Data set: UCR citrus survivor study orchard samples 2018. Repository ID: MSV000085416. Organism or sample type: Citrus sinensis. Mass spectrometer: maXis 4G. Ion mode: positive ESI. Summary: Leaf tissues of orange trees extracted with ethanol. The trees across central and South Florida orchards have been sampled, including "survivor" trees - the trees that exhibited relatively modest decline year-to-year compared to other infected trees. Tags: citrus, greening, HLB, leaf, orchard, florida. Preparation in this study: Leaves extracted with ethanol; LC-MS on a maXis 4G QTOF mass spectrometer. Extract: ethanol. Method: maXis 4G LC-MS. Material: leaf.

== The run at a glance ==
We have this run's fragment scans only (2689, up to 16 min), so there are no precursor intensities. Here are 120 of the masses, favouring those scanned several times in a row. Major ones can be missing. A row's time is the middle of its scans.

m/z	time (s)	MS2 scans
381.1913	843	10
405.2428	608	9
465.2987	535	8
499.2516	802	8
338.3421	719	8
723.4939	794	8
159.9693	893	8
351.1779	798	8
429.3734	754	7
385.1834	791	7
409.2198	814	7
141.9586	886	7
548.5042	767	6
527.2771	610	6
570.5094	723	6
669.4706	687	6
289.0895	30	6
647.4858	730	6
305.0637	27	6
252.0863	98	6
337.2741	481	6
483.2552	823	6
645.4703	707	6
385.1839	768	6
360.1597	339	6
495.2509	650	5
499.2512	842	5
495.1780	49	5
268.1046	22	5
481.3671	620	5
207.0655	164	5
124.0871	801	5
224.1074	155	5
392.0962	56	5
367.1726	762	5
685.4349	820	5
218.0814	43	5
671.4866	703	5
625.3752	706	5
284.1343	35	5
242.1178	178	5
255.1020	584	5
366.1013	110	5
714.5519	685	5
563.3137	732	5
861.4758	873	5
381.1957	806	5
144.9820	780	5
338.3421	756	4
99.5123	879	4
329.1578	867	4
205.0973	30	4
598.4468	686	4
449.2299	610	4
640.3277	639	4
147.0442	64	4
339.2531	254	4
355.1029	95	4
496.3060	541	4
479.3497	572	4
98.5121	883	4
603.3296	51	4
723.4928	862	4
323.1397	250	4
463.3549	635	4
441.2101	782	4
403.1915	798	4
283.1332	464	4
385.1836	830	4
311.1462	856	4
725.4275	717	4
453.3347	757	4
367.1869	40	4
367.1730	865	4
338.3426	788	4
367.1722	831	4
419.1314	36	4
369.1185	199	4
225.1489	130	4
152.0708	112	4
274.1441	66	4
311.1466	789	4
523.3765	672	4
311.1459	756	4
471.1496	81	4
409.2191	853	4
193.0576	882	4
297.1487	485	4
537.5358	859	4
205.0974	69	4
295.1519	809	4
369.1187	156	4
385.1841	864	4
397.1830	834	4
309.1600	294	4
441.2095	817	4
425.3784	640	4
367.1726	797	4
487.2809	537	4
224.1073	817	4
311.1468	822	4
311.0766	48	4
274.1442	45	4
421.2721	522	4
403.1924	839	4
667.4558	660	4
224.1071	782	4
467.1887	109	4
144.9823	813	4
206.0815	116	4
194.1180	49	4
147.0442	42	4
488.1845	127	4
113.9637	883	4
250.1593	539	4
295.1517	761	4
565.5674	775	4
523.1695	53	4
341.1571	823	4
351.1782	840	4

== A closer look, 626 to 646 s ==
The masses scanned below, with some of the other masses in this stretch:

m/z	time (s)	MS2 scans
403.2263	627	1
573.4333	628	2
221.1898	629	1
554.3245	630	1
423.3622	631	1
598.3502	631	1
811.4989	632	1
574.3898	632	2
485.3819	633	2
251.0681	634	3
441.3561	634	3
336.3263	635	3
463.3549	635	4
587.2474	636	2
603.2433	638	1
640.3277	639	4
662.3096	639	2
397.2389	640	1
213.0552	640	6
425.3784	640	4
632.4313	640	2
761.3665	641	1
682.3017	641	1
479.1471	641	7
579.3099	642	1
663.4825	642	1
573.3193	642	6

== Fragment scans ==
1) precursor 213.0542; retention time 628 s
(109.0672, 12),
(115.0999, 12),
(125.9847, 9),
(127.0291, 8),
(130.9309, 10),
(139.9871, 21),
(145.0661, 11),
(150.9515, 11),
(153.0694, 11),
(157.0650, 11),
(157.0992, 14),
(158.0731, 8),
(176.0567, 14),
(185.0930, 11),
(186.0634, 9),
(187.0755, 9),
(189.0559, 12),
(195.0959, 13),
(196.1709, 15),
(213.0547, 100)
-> Best ion formula, uncertain: C13H9O3+. This scan alone may not settle the call.

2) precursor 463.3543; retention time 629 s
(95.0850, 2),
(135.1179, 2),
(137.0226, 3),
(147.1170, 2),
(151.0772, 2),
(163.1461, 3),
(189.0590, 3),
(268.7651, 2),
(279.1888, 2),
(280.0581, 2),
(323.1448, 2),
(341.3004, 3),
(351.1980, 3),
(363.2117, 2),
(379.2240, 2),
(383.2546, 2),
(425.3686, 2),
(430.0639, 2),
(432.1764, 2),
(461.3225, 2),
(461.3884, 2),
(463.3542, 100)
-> Best ion formula, uncertain: C30H48NaO2+. This ion alone may not settle the call.

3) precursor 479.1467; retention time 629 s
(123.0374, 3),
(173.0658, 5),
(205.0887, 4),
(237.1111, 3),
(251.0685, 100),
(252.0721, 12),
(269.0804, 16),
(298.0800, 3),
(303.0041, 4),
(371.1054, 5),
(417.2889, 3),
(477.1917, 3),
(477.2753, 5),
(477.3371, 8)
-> Composition C28H24NaO6+; not identified further. This scan alone may not settle the call.
Peak formulas, by exact mass:
- 251.0685 = C14H12NaO3+
- 269.0804 = C16H13O4+

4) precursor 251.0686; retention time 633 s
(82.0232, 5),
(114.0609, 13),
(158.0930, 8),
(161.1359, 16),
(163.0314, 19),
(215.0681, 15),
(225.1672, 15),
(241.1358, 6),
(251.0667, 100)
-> Best ion formula, uncertain: C14H12NaO3+. This ion alone may not settle the call.

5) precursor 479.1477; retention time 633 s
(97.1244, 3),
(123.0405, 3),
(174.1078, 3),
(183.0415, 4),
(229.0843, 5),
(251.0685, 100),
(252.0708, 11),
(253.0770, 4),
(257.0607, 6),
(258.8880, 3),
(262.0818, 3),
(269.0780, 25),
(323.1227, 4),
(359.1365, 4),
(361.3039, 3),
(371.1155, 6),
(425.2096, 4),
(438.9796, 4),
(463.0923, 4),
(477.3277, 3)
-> Composition C28H24NaO6+; not identified further. This scan alone may not settle the call.
Peak formulas, by exact mass:
- 229.0843 = C12H14NaO3+
- 251.0685 = C14H12NaO3+
- 269.0780 = C14H14NaO4+

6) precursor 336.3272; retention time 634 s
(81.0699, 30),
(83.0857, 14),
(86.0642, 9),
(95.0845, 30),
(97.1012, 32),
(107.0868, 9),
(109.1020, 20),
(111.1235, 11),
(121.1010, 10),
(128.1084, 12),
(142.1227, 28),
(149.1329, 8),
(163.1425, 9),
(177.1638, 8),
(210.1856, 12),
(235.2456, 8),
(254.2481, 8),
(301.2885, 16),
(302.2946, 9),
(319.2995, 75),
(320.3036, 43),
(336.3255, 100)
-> A weak lead: FA 22:2 amide, C22H41NO, [M+H]+.
Peak formulas, by exact mass:
- 81.0699 = C6H9+
- 83.0857 = C6H11+
- 97.1012 = C7H13+
- 109.1020 = C8H13+
- 121.1010 = C9H13+
- 142.1227 = C8H16NO+ (loss of C14H26)
- 149.1329 = C11H17+ (loss of C11H25NO)
- 177.1638 = C13H21+ (loss of C9H21NO)
- 210.1856 = C13H24NO+ (loss of C9H18)
- 254.2481 = C16H32NO+ (loss of C6H10)
- 301.2885 = C22H37+ (loss of H2O + NH3)
- 319.2995 = C22H39O+ (loss of NH3)
- 336.3255 = precursor

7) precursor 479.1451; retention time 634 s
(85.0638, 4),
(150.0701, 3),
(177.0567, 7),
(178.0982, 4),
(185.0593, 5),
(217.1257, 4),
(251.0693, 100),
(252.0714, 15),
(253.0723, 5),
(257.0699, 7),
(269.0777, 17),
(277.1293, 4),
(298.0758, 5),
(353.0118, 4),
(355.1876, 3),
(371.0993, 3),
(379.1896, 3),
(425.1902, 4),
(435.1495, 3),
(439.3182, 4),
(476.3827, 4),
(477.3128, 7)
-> Best ion formula, uncertain: C28H24NaO6+. This scan alone may not settle the call.

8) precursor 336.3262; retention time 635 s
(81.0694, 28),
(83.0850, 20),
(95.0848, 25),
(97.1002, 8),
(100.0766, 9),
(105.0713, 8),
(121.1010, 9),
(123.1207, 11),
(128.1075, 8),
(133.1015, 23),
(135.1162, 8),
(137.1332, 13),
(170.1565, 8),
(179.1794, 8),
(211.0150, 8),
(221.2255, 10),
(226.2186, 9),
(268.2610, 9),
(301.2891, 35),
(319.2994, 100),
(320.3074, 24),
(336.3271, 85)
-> Composition C22H42NO+; not identified further.
Peak formulas, by exact mass:
- 81.0694 = C6H9+
- 83.0850 = C6H11+
- 95.0848 = C7H11+
- 100.0766 = C5H10NO+
- 121.1010 = C9H13+
- 128.1075 = C7H14NO+
- 133.1015 = C10H13+
- 135.1162 = C10H15+
- 137.1332 = C10H17+ (loss of C12H25NO)
- 179.1794 = C13H23+ (loss of C9H19NO)
- 301.2891 = C22H37+ (loss of H2O + NH3)
- 319.2994 = C22H39O+ (loss of NH3)
- 336.3271 = precursor

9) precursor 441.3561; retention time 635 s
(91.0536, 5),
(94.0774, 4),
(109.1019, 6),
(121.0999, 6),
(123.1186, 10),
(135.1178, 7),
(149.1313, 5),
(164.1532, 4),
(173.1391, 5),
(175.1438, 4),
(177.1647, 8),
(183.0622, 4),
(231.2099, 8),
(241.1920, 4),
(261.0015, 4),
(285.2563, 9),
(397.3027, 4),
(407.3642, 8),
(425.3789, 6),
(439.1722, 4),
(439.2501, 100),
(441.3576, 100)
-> Best ion formula, uncertain: C24H50NaO5+. This ion alone may not settle the call.

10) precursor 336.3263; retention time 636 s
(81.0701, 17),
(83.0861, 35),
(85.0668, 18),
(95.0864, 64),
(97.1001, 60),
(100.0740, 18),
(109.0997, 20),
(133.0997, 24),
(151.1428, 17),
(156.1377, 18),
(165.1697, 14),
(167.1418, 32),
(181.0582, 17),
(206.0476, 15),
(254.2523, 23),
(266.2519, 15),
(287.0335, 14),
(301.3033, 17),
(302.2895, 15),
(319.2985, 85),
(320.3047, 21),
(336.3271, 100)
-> Best ion formula, uncertain: C22H42NO+.

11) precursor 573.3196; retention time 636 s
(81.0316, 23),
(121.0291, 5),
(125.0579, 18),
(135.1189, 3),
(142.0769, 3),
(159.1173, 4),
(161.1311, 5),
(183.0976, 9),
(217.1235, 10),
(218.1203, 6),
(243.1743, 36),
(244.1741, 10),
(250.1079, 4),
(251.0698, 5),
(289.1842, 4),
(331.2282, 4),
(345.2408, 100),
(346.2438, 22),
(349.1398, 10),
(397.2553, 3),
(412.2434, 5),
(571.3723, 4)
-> Best ion formula, uncertain: C34H46NaO6+.
Peak formulas, by exact mass:
- 81.0316 = C3H6NaO+
- 121.0291 = C7H5O2+
- 125.0579 = C5H10NaO2+
- 217.1235 = C14H17O2+
- 243.1743 = C17H23O+
- 251.0698 = C16H11O3+
- 331.2282 = C21H31O3+
- 345.2408 = C20H34NaO3+
- 349.1398 = C20H22NaO4+

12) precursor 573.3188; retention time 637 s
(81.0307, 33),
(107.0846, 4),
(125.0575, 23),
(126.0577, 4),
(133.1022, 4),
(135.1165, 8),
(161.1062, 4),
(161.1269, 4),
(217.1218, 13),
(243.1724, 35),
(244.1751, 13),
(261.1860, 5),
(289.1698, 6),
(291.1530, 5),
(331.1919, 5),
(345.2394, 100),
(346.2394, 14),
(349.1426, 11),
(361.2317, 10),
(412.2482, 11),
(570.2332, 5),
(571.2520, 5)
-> Best ion formula, uncertain: C34H46NaO6+.
Peak formulas, by exact mass:
- 81.0307 = C3H6NaO+
- 125.0575 = C5H10NaO2+
- 135.1165 = C10H15+
- 217.1218 = C14H17O2+
- 243.1724 = C15H24NaO+
- 261.1860 = C17H25O2+
- 331.1919 = C20H27O4+
- 345.2394 = C20H34NaO3+

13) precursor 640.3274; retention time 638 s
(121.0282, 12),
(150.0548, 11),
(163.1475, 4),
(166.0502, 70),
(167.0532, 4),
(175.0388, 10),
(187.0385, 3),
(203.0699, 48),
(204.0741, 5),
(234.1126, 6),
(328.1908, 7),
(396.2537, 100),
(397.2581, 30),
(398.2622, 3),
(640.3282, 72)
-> Tentative formulas, best first: C39H46NO7+ 0.34; C31H50N3O9S+ 0.14.

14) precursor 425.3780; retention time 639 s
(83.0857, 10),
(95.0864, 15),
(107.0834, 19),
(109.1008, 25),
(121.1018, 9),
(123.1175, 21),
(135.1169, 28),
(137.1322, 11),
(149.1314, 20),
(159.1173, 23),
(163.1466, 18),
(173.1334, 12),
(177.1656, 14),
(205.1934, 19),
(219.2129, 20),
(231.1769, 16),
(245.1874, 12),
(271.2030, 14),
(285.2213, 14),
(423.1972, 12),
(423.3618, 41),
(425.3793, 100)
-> Composition C30H49O+; not identified further. This scan alone may not settle the call.

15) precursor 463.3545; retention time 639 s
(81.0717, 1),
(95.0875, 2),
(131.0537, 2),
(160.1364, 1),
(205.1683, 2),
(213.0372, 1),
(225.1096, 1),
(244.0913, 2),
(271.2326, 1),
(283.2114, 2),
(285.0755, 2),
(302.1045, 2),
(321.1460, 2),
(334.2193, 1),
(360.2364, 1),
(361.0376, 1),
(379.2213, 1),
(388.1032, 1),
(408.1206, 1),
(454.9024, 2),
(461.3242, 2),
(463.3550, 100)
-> Best ion formula, uncertain: C30H48NaO2+. This ion alone may not settle the call.

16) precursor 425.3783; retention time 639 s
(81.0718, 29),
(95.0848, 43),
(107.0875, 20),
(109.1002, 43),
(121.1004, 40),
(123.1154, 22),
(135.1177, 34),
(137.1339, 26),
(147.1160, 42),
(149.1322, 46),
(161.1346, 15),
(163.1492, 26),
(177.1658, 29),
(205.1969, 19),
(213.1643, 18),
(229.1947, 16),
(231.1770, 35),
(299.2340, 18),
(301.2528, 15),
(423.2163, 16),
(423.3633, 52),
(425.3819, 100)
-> Low-mass fragments fit 149.1322 C11H17+, 135.1177 C10H15+.

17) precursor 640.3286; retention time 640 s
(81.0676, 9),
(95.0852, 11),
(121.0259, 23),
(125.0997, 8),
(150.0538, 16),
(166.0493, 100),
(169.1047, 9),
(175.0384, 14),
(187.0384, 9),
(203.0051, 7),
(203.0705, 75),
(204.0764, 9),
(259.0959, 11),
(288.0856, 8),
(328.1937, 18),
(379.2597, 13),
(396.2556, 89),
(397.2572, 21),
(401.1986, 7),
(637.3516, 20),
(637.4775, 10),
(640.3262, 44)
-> Low-mass fragments fit 95.0852 C7H11+.

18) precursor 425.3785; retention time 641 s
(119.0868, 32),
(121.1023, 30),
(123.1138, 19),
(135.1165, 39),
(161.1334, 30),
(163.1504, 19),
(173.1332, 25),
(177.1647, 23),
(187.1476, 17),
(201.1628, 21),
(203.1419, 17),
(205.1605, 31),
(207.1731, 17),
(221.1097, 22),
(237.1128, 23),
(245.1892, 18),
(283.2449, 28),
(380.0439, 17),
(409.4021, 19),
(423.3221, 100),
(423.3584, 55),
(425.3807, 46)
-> Best ion formula, uncertain: C30H49O+.

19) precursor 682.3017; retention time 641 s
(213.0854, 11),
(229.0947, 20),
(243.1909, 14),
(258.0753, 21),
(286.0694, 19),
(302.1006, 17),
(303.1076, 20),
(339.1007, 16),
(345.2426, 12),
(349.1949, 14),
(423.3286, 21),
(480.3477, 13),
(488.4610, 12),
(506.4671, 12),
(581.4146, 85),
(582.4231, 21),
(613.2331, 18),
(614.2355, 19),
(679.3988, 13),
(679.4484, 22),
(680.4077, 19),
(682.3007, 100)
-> Composition C40H44NO9+; not identified further. This scan alone may not settle the call.

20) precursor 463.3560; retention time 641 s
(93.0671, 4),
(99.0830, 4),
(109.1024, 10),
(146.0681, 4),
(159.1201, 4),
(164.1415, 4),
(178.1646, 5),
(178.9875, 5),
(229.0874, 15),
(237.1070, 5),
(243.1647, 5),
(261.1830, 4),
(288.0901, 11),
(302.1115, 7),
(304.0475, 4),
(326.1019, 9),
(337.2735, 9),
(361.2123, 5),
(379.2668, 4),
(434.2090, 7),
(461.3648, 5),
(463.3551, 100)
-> Composition C30H48NaO2+; not identified further. This ion alone may not settle the call.

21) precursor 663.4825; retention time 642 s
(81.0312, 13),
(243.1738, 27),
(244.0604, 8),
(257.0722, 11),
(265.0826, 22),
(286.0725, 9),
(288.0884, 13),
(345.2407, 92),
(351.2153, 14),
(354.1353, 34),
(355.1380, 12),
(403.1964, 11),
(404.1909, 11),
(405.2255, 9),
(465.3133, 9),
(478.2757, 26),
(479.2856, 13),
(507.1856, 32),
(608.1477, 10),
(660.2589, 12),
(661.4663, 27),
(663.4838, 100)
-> Best ion formula, uncertain: C37H68NaO8+. This scan alone may not settle the call.

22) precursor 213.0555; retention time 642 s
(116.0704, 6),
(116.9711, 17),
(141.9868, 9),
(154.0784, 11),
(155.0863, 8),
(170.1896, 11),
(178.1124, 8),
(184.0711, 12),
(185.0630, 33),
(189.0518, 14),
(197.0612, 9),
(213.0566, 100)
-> Low-mass fragments fit 116.0704 C5H10NO2+.

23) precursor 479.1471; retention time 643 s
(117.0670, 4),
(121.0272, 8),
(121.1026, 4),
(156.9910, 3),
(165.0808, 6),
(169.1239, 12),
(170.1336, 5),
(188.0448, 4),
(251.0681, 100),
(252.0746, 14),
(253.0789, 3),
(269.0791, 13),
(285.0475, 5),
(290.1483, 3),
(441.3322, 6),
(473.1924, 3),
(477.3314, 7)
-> Best ion formula, uncertain: C28H24NaO6+. Class: Pyrans.
Peak formulas, by exact mass:
- 251.0681 = C14H12NaO3+
- 269.0791 = C14H14NaO4+

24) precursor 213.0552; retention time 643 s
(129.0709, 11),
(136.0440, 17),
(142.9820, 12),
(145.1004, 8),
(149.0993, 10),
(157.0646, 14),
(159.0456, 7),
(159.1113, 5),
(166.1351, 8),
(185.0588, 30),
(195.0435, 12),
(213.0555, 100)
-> Best ion formula, uncertain: C13H9O3+. Possibly formed in the source.

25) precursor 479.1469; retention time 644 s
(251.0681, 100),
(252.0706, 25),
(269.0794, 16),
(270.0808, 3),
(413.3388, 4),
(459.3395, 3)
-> Composition C28H24NaO6+; not identified further. This scan alone may not settle the call.
Peak formulas, by exact mass:
- 251.0681 = C14H12NaO3+
- 269.0794 = C14H14NaO4+

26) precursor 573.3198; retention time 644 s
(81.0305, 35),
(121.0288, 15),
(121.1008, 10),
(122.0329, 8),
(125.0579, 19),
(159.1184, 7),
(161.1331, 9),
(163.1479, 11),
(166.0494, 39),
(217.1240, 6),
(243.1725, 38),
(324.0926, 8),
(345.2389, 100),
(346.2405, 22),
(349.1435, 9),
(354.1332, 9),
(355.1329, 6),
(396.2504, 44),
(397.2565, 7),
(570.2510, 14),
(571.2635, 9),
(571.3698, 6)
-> Low-mass fragments fit 163.1479 C12H19+, 161.1331 C12H17+, 121.1008 C9H13+.

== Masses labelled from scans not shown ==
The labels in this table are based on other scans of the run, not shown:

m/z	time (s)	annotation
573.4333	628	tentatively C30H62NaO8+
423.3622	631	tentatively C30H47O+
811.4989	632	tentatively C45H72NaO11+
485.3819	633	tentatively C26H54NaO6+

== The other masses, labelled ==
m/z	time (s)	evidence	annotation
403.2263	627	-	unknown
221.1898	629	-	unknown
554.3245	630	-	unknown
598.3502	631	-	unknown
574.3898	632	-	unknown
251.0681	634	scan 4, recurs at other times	tentatively C14H12NaO3+ (perhaps background, or a peak's tail)
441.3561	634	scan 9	tentatively C24H50NaO5+
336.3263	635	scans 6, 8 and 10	tentatively FA 22:2 amide, C22H41NO [M+H]+, usually a lab contaminant
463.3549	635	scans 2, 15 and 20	tentatively C30H48NaO2+
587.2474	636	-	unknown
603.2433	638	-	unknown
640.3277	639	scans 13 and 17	unknown
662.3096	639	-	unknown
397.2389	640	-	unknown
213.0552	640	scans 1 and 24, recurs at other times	tentatively C13H9O3+ (perhaps background, or a peak's tail)
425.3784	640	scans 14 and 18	probably C30H49O+
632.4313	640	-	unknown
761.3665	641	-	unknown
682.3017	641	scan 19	probably C40H44NO9+
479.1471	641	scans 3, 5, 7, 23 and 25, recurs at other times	probably C28H24NaO6+ (perhaps background, or a peak's tail)
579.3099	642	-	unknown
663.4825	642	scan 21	tentatively C37H68NaO8+
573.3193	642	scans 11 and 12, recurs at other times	tentatively C34H46NaO6+ (perhaps background, or a peak's tail)